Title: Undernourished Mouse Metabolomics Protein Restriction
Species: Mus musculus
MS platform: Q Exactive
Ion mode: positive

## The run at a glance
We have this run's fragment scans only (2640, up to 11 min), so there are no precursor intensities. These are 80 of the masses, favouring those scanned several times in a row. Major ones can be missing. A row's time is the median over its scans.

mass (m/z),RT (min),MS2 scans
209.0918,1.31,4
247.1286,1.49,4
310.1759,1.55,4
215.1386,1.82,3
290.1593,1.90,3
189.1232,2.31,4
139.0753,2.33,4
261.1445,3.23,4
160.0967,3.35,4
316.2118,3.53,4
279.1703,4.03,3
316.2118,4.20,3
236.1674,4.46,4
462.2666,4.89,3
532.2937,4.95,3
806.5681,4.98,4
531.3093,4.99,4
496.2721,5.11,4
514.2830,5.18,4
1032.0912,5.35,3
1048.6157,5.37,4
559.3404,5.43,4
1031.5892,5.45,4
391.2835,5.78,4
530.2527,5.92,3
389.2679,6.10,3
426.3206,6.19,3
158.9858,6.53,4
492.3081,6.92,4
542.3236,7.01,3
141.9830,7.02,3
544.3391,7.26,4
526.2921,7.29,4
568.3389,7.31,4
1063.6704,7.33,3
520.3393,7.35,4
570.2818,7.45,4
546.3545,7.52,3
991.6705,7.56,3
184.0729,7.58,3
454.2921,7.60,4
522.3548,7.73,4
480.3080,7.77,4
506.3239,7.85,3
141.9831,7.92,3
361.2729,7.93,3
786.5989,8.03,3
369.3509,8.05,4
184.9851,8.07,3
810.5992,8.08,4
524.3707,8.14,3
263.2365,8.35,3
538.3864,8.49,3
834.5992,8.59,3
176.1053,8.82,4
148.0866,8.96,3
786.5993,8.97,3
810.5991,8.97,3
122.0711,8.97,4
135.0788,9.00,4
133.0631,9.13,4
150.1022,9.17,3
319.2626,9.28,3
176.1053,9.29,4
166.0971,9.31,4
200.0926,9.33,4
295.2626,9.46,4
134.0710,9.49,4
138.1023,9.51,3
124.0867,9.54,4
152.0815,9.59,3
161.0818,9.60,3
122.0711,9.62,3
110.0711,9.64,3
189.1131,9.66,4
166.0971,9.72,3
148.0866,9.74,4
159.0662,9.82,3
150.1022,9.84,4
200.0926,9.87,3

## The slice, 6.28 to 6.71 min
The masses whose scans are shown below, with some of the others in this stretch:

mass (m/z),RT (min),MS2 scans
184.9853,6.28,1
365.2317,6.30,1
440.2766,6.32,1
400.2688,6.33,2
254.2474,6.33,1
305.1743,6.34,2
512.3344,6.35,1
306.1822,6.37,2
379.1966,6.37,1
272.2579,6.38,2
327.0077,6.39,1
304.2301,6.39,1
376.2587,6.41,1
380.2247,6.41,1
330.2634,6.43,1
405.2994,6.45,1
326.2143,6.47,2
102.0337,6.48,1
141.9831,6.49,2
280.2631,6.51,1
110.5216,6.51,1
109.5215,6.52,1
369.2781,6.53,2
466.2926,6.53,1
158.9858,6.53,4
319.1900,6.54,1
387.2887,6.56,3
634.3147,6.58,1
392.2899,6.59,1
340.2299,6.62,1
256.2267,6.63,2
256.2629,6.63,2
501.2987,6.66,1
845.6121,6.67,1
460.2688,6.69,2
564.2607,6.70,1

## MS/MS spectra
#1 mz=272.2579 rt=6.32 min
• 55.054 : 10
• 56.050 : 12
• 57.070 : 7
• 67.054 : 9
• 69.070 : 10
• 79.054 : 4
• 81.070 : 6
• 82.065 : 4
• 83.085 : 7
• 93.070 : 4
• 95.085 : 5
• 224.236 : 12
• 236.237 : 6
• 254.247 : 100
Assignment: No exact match. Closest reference: SPB 17:1;O2 ([M+H]+ 286.2741), shifted by -14.0157 (-CH2). So [M+H]+ of C16H33NO2. Most simply one CH2 fewer (demethylated form or lower homolog), position undetermined. The scaffold is a hypothesis.
Peak assignments:
- 55.054 C4H7+
- 56.050 C3H6N+
- 57.070 C4H9+
- 67.054 C5H7+
- 69.070 C5H9+
- 79.054 C6H7+
- 81.070 C6H9+
- 82.065 C5H8N+
- 83.085 C6H11+ (loss of C10H23NO2)
- 93.070 C7H9+
- 95.085 C7H11+
- 224.236 C15H30N+ (loss of CH4O2)
- 236.237 C16H30N+ (loss of 2 H2O)
- 254.247 C16H32NO+ (loss of H2O)

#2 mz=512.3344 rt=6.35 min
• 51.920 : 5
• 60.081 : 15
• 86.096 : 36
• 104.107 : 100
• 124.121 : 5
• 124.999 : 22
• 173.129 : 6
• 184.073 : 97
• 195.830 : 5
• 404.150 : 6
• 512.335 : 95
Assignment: Tentatively the lipid LPC 16:0;O (C24H50NO8P, [M+H]+). (p = 0.98).
Peak assignments:
- 60.081 C3H10N+
- 86.096 C5H12N+
- 104.107 C5H14NO+
- 124.999 C2H6O4P+
- 184.073 C5H15NO4P+
- 512.335 C24H51NO8P+ (precursor)

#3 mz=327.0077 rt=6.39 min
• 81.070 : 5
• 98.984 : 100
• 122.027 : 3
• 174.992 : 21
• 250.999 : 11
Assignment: Best ion formula, uncertain: C9H19Cl3O4P+. (p = 0.80).
Chance of each structure for C9H18Cl3O4P [M+H]+:
- Tris(2-chloropropyl) phosphate, CC(Cl)COP(=O)(OCC(C)Cl)OCC(C)Cl: 0.38
- Tris(1-chloro-2-propyl)phosphate, CC(CCl)OP(=O)(OC(C)CCl)OC(C)CCl: 0.17
- bis(1-chloropropan-2-yl) 2-chloropropyl phosphate, CC(Cl)COP(=O)(OC(C)CCl)OC(C)CCl: 0.06
- 1-chloropropan-2-yl bis(2-chloropropyl) phosphate, CC(Cl)COP(=O)(OCC(C)Cl)OC(C)CCl: 0.04
- Tris(3-chloropropyl) phosphate, O=P(OCCCCl)(OCCCCl)OCCCCl: 0.04
- none of these: 0.31
Peak assignments:
- 81.070 C6H9+

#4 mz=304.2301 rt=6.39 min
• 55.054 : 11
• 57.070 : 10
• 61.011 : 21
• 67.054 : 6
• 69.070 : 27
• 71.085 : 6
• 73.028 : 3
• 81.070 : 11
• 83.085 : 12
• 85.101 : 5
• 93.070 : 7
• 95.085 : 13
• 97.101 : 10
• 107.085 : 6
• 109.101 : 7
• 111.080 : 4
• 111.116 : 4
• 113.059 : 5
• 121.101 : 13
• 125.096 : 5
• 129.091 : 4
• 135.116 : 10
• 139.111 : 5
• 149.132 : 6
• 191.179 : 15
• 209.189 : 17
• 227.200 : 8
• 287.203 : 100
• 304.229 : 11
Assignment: The ion is C16H34NO2S+. (p = 0.92).
Peak assignments:
- 55.054 C4H7+
- 57.070 C4H9+
- 61.011 C2H5S+
- 67.054 C5H7+
- 69.070 C5H9+
- 71.085 C5H11+
- 81.070 C6H9+
- 83.085 C6H11+
- 85.101 C6H13+
- 93.070 C7H9+
- 95.085 C7H11+
- 97.101 C7H13+
- 107.085 C8H11+
- 109.101 C8H13+
- 111.080 C7H11O+
- 111.116 C8H15+ (loss of C8H19NO2S)
- 113.059 C6H9O2+
- 121.101 C9H13+
- 125.096 C8H13O+
- 135.116 C10H15+
- 139.111 C9H15O+
- 149.132 C11H17+
- 191.179 C14H23+
- 209.189 C14H25O+
- 227.200 C14H27O2+ (loss of C2H7NS)
- 287.203 C16H31O2S+ (loss of NH3)
- 304.229 C16H34NO2S+ (precursor)

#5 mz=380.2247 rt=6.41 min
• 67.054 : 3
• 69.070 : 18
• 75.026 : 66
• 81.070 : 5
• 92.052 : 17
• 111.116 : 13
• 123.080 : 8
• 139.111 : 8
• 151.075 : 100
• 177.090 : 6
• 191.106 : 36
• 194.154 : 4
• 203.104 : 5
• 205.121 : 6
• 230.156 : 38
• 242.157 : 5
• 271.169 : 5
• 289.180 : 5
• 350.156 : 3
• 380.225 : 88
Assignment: Ion C21H34NO3S+, likely [M+H]+ of C21H33NO3S; structure open. (p = 0.98). Likely class: Benzopyrans.
Chance of each structure for C21H33NO3S [M+H]+:
- CSCCNC(=O)C(C)CCCC1(C)CCc2cc(O)c(C)c(C)c2O1 (in silico): 0.21
- none of these: 0.79
Peak assignments:
- 69.070 C5H9+
- 75.026 C3H7S+
- 81.070 C6H9+
- 92.052 C3H10NS+
- 111.116 C8H15+
- 123.080 C8H11O+
- 139.111 C9H15O+
- 151.075 C9H11O2+
- 177.090 C11H13O2+
- 191.106 C12H15O2+ (loss of C9H19NOS)
- 194.154 C12H20NO+ (loss of C9H14O2S)
- 205.121 C13H17O2+ (loss of C8H17NOS)
- 230.156 C12H24NOS+ (loss of C9H10O2)
- 242.157 C13H24NOS+ (loss of C8H10O2)
- 271.169 C18H23O2+
- 380.225 C21H34NO3S+ (precursor)

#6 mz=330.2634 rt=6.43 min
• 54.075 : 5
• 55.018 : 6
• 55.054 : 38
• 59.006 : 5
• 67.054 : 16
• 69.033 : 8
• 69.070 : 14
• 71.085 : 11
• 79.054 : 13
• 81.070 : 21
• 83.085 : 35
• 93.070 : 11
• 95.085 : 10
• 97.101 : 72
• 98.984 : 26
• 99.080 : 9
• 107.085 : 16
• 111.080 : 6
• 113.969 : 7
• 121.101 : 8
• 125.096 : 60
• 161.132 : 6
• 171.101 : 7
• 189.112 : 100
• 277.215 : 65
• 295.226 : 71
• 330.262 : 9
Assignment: The ion is C18H36NO4+. (p = 1.00).
Peak assignments:
- 55.018 C3H3O+
- 55.054 C4H7+
- 67.054 C5H7+
- 69.033 C4H5O+
- 69.070 C5H9+
- 71.085 C5H11+
- 79.054 C6H7+
- 81.070 C6H9+
- 83.085 C6H11+
- 93.070 C7H9+
- 95.085 C7H11+
- 97.101 C7H13+
- 99.080 C6H11O+
- 107.085 C8H11+
- 111.080 C7H11O+
- 121.101 C9H13+
- 125.096 C8H13O+
- 161.132 C12H17+
- 171.101 C9H15O3+ (loss of C9H21NO)
- 189.112 C9H17O4+ (loss of C9H19N)
- 277.215 C18H29O2+ (loss of 2 H2O + NH3)
- 295.226 C18H31O3+ (loss of H2O + NH3)
- 330.262 C18H36NO4+ (precursor)

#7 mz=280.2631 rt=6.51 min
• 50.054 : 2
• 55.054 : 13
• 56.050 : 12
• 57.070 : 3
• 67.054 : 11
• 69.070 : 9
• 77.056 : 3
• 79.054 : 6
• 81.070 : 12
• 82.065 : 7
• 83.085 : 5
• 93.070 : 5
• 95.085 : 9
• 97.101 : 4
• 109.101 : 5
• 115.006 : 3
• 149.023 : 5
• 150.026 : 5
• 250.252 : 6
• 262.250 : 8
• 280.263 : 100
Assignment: The ion is C18H34NO+. (p = 1.00).
Peak assignments:
- 55.054 C4H7+
- 56.050 C3H6N+
- 57.070 C4H9+
- 67.054 C5H7+
- 69.070 C5H9+
- 79.054 C6H7+
- 81.070 C6H9+ (loss of C12H25NO)
- 82.065 C5H8N+ (loss of C13H26O)
- 83.085 C6H11+ (loss of C12H23NO)
- 93.070 C7H9+ (loss of C11H25NO)
- 95.085 C7H11+ (loss of C11H23NO)
- 97.101 C7H13+ (loss of C11H21NO)
- 109.101 C8H13+ (loss of C10H21NO)
- 250.252 C17H32N+ (loss of CH2O)
- 280.263 C18H34NO+ (precursor)

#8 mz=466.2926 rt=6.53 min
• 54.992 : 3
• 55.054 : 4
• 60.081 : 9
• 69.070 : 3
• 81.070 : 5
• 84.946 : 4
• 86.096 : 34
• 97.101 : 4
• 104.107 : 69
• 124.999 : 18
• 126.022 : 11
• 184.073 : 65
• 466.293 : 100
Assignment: Fragments are those of a lysophosphatidylcholine. Mass fits LPC 14:1, C22H44NO7P, as [M+H]+.
Peak assignments:
- 55.054 C4H7+
- 60.081 C3H10N+
- 69.070 C5H9+
- 81.070 C6H9+
- 86.096 C5H12N+
- 97.101 C7H13+
- 104.107 C5H14NO+
- 124.999 C2H6O4P+
- 184.073 C5H15NO4P+
- 466.293 C22H45NO7P+ (precursor)

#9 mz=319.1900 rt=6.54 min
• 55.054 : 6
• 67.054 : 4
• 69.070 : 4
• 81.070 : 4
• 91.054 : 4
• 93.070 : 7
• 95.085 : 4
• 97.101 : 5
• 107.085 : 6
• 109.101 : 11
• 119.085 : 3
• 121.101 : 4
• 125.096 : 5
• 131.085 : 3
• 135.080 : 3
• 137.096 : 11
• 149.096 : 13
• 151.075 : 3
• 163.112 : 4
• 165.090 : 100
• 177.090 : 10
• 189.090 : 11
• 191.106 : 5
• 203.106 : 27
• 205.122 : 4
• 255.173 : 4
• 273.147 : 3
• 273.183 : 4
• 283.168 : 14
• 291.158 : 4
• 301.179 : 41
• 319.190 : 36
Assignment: The ion is C19H27O4+. (p = 1.00).
Peak assignments:
- 55.054 C4H7+
- 67.054 C5H7+
- 69.070 C5H9+
- 81.070 C6H9+
- 93.070 C7H9+
- 95.085 C7H11+
- 97.101 C7H13+
- 107.085 C8H11+
- 109.101 C8H13+
- 121.101 C9H13+ (loss of C10H14O4)
- 125.096 C8H13O+ (loss of C11H14O3)
- 137.096 C9H13O+ (loss of C10H14O3)
- 149.096 C10H13O+ (loss of C9H14O3)
- 165.090 C10H13O2+ (loss of C9H14O2)
- 177.090 C11H13O2+ (loss of C8H14O2)
- 189.090 C12H13O2+ (loss of C7H14O2)
- 191.106 C12H15O2+ (loss of C7H12O2)
- 203.106 C13H15O2+ (loss of C6H12O2)
- 205.122 C13H17O2+ (loss of C6H10O2)
- 255.173 C18H23O+ (loss of CH2O2 + H2O)
- 273.183 C18H25O2+ (loss of CH2O2)
- 283.168 C19H23O2+ (loss of 2 H2O)
- 291.158 C17H23O4+ (loss of C2H4)
- 301.179 C19H25O3+ (loss of H2O)
- 319.190 C19H27O4+ (precursor)

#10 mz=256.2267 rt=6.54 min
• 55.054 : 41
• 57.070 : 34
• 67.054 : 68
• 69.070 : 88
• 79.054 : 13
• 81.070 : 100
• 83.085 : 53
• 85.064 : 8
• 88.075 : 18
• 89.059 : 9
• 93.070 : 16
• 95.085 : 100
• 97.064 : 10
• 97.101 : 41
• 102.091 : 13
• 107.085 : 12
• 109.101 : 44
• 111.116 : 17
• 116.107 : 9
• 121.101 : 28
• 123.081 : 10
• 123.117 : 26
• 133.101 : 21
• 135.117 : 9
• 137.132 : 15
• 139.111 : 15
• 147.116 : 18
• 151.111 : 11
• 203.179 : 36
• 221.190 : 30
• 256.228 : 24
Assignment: The ion is C15H30NO2+. (p = 1.00).
Peak assignments:
- 55.054 C4H7+
- 57.070 C4H9+ (loss of C11H21NO2)
- 67.054 C5H7+ (loss of C10H23NO2)
- 69.070 C5H9+ (loss of C10H21NO2)
- 79.054 C6H7+
- 81.070 C6H9+ (loss of C9H21NO2)
- 83.085 C6H11+ (loss of C9H19NO2)
- 85.064 C5H9O+ (loss of C10H21NO)
- 93.070 C7H9+
- 95.085 C7H11+ (loss of C8H19NO2)
- 97.064 C6H9O+ (loss of C9H21NO)
- 97.101 C7H13+ (loss of C8H17NO2)
- 107.085 C8H11+
- 109.101 C8H13+ (loss of C7H17NO2)
- 111.116 C8H15+ (loss of C7H15NO2)
- 121.101 C9H13+
- 123.081 C8H11O+
- 123.117 C9H15+ (loss of C6H15NO2)
- 133.101 C10H13+
- 135.117 C10H15+
- 137.132 C10H17+ (loss of C5H13NO2)
- 139.111 C9H15O+ (loss of C6H15NO)
- 203.179 C15H23+ (loss of 2 H2O + NH3)
- 221.190 C15H25O+ (loss of H2O + NH3)
- 256.228 C15H30NO2+ (precursor)

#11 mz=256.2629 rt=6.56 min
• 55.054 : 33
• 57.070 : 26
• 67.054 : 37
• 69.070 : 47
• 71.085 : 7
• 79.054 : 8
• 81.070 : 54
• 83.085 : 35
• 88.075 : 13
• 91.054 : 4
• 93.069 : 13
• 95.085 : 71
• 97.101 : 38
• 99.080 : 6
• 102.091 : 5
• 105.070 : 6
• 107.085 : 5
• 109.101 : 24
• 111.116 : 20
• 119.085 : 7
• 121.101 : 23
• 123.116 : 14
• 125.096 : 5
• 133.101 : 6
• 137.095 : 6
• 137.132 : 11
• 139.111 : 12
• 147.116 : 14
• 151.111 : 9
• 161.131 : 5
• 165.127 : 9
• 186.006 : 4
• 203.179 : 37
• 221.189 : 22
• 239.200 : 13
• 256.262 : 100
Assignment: Ion C16H34NO+, likely [M+H]+ of C16H33NO; structure open. (p = 0.76).
Peak assignments:
- 55.054 C4H7+
- 57.070 C4H9+ (loss of C12H25NO)
- 67.054 C5H7+
- 69.070 C5H9+ (loss of C11H25NO)
- 71.085 C5H11+ (loss of C11H23NO)
- 79.054 C6H7+
- 81.070 C6H9+
- 83.085 C6H11+ (loss of C10H23NO)
- 88.075 C4H10NO+ (loss of C12H24)
- 93.069 C7H9+
- 95.085 C7H11+
- 97.101 C7H13+ (loss of C9H21NO)
- 99.080 C6H11O+ (loss of C10H23N)
- 102.091 C5H12NO+ (loss of C11H22)
- 107.085 C8H11+
- 109.101 C8H13+
- 111.116 C8H15+ (loss of C8H19NO)
- 121.101 C9H13+
- 123.116 C9H15+
- 125.096 C8H13O+
- 137.132 C10H17+
- 139.111 C9H15O+
- 256.262 C16H34NO+ (precursor)

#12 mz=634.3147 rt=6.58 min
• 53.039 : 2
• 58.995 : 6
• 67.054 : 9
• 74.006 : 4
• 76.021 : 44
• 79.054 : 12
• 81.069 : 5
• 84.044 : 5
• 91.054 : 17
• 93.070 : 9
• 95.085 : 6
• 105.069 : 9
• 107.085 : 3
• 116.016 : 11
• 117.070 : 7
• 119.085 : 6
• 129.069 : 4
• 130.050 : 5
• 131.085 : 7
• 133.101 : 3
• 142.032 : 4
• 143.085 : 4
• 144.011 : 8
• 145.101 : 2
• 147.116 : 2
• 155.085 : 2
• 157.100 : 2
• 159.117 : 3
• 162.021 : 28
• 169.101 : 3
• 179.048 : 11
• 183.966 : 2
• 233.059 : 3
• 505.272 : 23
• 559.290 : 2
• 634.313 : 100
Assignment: Ion C32H48N3O8S+, likely [M+H]+ of C32H47N3O8S; structure open. (p = 0.86). Likely class: Carboxylic acids and derivatives.
Chance of each structure for C32H47N3O8S [M+H]+:
- CCCCCCC(CCC=CC=CC=CC=CC=CC=CC(=O)O)NC(CCC(=O)NC(CS)C(=O)NCC(=O)O)C(=O)O: 0.07
- CCCCCCCCCC=CC=CC=C(C=CC=CC=CC(=O)O)NC(CCC(=O)NC(CS)C(=O)NCC(=O)O)C(=O)O: 0.06
- CCCCCCC(CCC=CC=CC=CC=CC=CC=CC(=O)O)N(CC(=O)O)C(=O)C(CS)NC(=O)CCC(N)C(=O)O: 0.05
- CCCCCCCCCC=CC=CC=C(C=CC=CC=CC(=O)O)N(CC(=O)O)C(=O)C(CS)NC(=O)CCC(N)C(=O)O: 0.03
- none of these: 0.79
Peak assignments:
- 53.039 C4H5+
- 58.995 C2H3S+
- 67.054 C5H7+
- 74.006 C2H4NS+
- 76.021 C2H6NS+
- 79.054 C6H7+
- 81.069 C6H9+
- 84.044 C4H6NO+
- 91.054 C7H7+
- 93.070 C7H9+
- 95.085 C7H11+
- 105.069 C8H9+
- 107.085 C8H11+
- 116.016 C4H6NOS+
- 117.070 C9H9+
- 119.085 C9H11+
- 129.069 C10H9+
- 130.050 C5H8NO3+
- 131.085 C10H11+
- 133.101 C10H13+
- 142.032 C6H8NOS+
- 143.085 C11H11+
- 144.011 C5H6NO2S+
- 145.101 C11H13+
- 147.116 C11H15+
- 155.085 C12H11+
- 157.100 C12H13+
- 159.117 C12H15+
- 162.021 C5H8NO3S+
- 169.101 C13H13+
- 505.272 C27H41N2O5S+ (loss of C5H7NO3)
- 634.313 C32H48N3O8S+ (precursor)

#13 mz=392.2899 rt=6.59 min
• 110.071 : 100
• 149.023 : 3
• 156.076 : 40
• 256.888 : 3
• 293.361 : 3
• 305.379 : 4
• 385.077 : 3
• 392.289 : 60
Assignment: Best ion formula, uncertain: C22H38N3O3+. (p = 0.72). Likely class: Carboxylic acids and derivatives.
Peak assignments:
- 110.071 C5H8N3+
- 156.076 C6H10N3O2+
- 392.289 C22H38N3O3+ (precursor)

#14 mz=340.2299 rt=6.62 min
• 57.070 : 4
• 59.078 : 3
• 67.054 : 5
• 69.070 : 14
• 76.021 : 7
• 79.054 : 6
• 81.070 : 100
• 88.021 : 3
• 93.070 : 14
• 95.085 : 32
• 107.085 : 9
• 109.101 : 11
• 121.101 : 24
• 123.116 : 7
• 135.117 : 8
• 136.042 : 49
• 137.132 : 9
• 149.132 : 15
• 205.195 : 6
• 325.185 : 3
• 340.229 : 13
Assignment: [M+H]+ of C19H33NO2S, probably S-[(2E,6E)-farnesyl]-cysteine methyl ester, COC(=O)C(N)CSCC=C(C)CCC=C(C)CCC=C(C)C. (p = 0.77). Likely class: Prenol lipids.
Chance of each structure for C19H33NO2S [M+H]+:
- S-[(2E,6E)-farnesyl]-cysteine methyl ester, COC(=O)C(N)CSCC=C(C)CCC=C(C)CCC=C(C)C: 0.77
- none of these: 0.23
Peak assignments:
- 57.070 C4H9+
- 67.054 C5H7+
- 69.070 C5H9+
- 76.021 C2H6NS+
- 79.054 C6H7+
- 81.070 C6H9+
- 93.070 C7H9+
- 95.085 C7H11+
- 107.085 C8H11+
- 109.101 C8H13+
- 121.101 C9H13+
- 123.116 C9H15+
- 135.117 C10H15+
- 136.042 C4H10NO2S+
- 137.132 C10H17+
- 149.132 C11H17+ (loss of C8H17NO2S)
- 205.195 C15H25+ (loss of C4H9NO2S)
- 340.229 C19H34NO2S+ (precursor)

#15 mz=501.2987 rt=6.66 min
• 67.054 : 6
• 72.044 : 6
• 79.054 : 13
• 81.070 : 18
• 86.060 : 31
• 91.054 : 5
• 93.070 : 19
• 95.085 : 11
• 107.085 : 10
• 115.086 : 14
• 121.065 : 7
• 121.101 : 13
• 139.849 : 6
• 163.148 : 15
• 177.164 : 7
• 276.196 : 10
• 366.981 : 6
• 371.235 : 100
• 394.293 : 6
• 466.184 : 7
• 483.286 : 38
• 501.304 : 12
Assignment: Best ion formula, uncertain: C25H45N2O6S+. (p = 0.69).
Chance of each structure for C25H44N2O6S [M+H]+:
- CCCCCC=CCC=CCC(O)CC(=O)SCCNC(=O)CCNC(=O)C(O)C(C)(C)CO (in silico): 0.11
- none of these: 0.89
Peak assignments:
- 67.054 C5H7+
- 72.044 C3H6NO+
- 79.054 C6H7+
- 81.070 C6H9+
- 86.060 C4H8NO+
- 91.054 C7H7+
- 93.070 C7H9+
- 95.085 C7H11+
- 107.085 C8H11+
- 115.086 C5H11N2O+
- 121.065 C8H9O+
- 121.101 C9H13+
- 163.148 C12H19+
- 177.164 C13H21+
- 276.196 C17H26NO2+
- 371.235 C19H35N2O3S+ (loss of C6H10O3)
- 394.293 C23H40NO4+ (loss of C2H5NO2S)
- 483.286 C25H43N2O5S+ (loss of H2O)

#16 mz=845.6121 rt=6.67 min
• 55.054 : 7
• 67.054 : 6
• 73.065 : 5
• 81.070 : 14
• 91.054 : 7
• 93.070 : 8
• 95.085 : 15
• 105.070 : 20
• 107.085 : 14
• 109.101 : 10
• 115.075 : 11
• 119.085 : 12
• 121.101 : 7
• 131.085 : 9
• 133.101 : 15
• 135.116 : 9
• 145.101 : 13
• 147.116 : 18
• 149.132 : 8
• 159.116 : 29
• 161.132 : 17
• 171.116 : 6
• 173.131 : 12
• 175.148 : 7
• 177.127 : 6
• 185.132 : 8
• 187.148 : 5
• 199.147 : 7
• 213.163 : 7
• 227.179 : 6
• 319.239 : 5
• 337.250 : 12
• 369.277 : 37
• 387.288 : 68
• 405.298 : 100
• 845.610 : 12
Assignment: The ion is C50H85O10+. (p = 0.97). Likely class: Steroids and steroid derivatives.
Peak assignments:
- 55.054 C4H7+
- 67.054 C5H7+
- 73.065 C4H9O+
- 81.070 C6H9+
- 91.054 C7H7+
- 93.070 C7H9+
- 95.085 C7H11+
- 105.070 C8H9+
- 107.085 C8H11+
- 109.101 C8H13+
- 115.075 C6H11O2+
- 119.085 C9H11+
- 121.101 C9H13+
- 131.085 C10H11+
- 133.101 C10H13+
- 135.116 C10H15+
- 145.101 C11H13+
- 147.116 C11H15+
- 149.132 C11H17+
- 159.116 C12H15+
- 161.132 C12H17+
- 171.116 C13H15+
- 173.131 C13H17+
- 175.148 C13H19+
- 177.127 C12H17O+
- 185.132 C14H17+
- 187.148 C14H19+
- 199.147 C15H19+
- 213.163 C16H21+
- 227.179 C17H23+
- 369.277 C25H37O2+
- 387.288 C25H39O3+
- 405.298 C25H41O4+
- 845.610 C50H85O10+ (precursor)

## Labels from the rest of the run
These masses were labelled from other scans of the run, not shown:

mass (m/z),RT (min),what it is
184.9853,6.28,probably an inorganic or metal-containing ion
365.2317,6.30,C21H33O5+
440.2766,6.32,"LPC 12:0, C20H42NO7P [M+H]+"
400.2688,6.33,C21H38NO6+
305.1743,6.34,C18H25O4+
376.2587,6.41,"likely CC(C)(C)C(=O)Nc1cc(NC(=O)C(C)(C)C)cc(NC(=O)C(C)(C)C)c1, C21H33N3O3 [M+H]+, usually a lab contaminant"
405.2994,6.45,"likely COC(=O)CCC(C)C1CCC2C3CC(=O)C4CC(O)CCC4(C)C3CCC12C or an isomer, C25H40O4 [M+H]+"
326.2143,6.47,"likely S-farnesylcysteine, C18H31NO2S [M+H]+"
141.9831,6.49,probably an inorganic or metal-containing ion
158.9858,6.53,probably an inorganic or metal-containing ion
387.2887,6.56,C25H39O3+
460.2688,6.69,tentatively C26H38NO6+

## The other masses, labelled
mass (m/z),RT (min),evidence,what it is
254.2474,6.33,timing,probably [M+H-H2O]+ of the molecule that gives 272.2579 (C16H33NO2)
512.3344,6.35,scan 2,"tentatively LPC 16:0;O, C24H50NO8P [M+H]+"
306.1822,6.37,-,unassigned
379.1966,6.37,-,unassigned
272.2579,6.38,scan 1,probably C16H33NO2 [M+H]+
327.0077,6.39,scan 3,tentatively C9H19Cl3O4P+
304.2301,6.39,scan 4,C16H34NO2S+
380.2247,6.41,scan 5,probably C21H33NO3S [M+H]+
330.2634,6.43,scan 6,C18H36NO4+
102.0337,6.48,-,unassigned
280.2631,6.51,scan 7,C18H34NO+
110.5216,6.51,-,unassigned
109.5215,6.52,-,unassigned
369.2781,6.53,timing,probably [M+H-2H2O]+ of the molecule that gives 405.2994 (C25H40O4)
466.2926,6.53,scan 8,"LPC 14:1, C22H44NO7P [M+H]+"
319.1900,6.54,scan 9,C19H27O4+
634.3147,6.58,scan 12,probably C32H47N3O8S [M+H]+
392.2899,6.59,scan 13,tentatively C22H38N3O3+
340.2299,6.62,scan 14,"likely S-[(2E,6E)-farnesyl]-cysteine methyl ester, C19H33NO2S [M+H]+"
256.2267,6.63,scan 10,C15H30NO2+
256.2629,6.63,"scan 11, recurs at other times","probably C16H33NO [M+H]+ (perhaps background, or a peak's tail)"
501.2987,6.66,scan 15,tentatively C25H45N2O6S+
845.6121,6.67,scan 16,C50H85O10+
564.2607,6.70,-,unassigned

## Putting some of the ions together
- At 6.38 min, 2 masses probably come from one molecule, C16H33NO2: 272.2579 [M+H]+ and 254.2474 [M+H-H2O]+.
- At 6.45 min, 2 masses probably come from one molecule, likely COC(=O)CCC(C)C1CCC2C3CC(=O)C4CC(O)CCC4(C)C3CCC12C or an isomer (C25H40O4): 405.2994 [M+H]+ and 369.2781 [M+H-2H2O]+.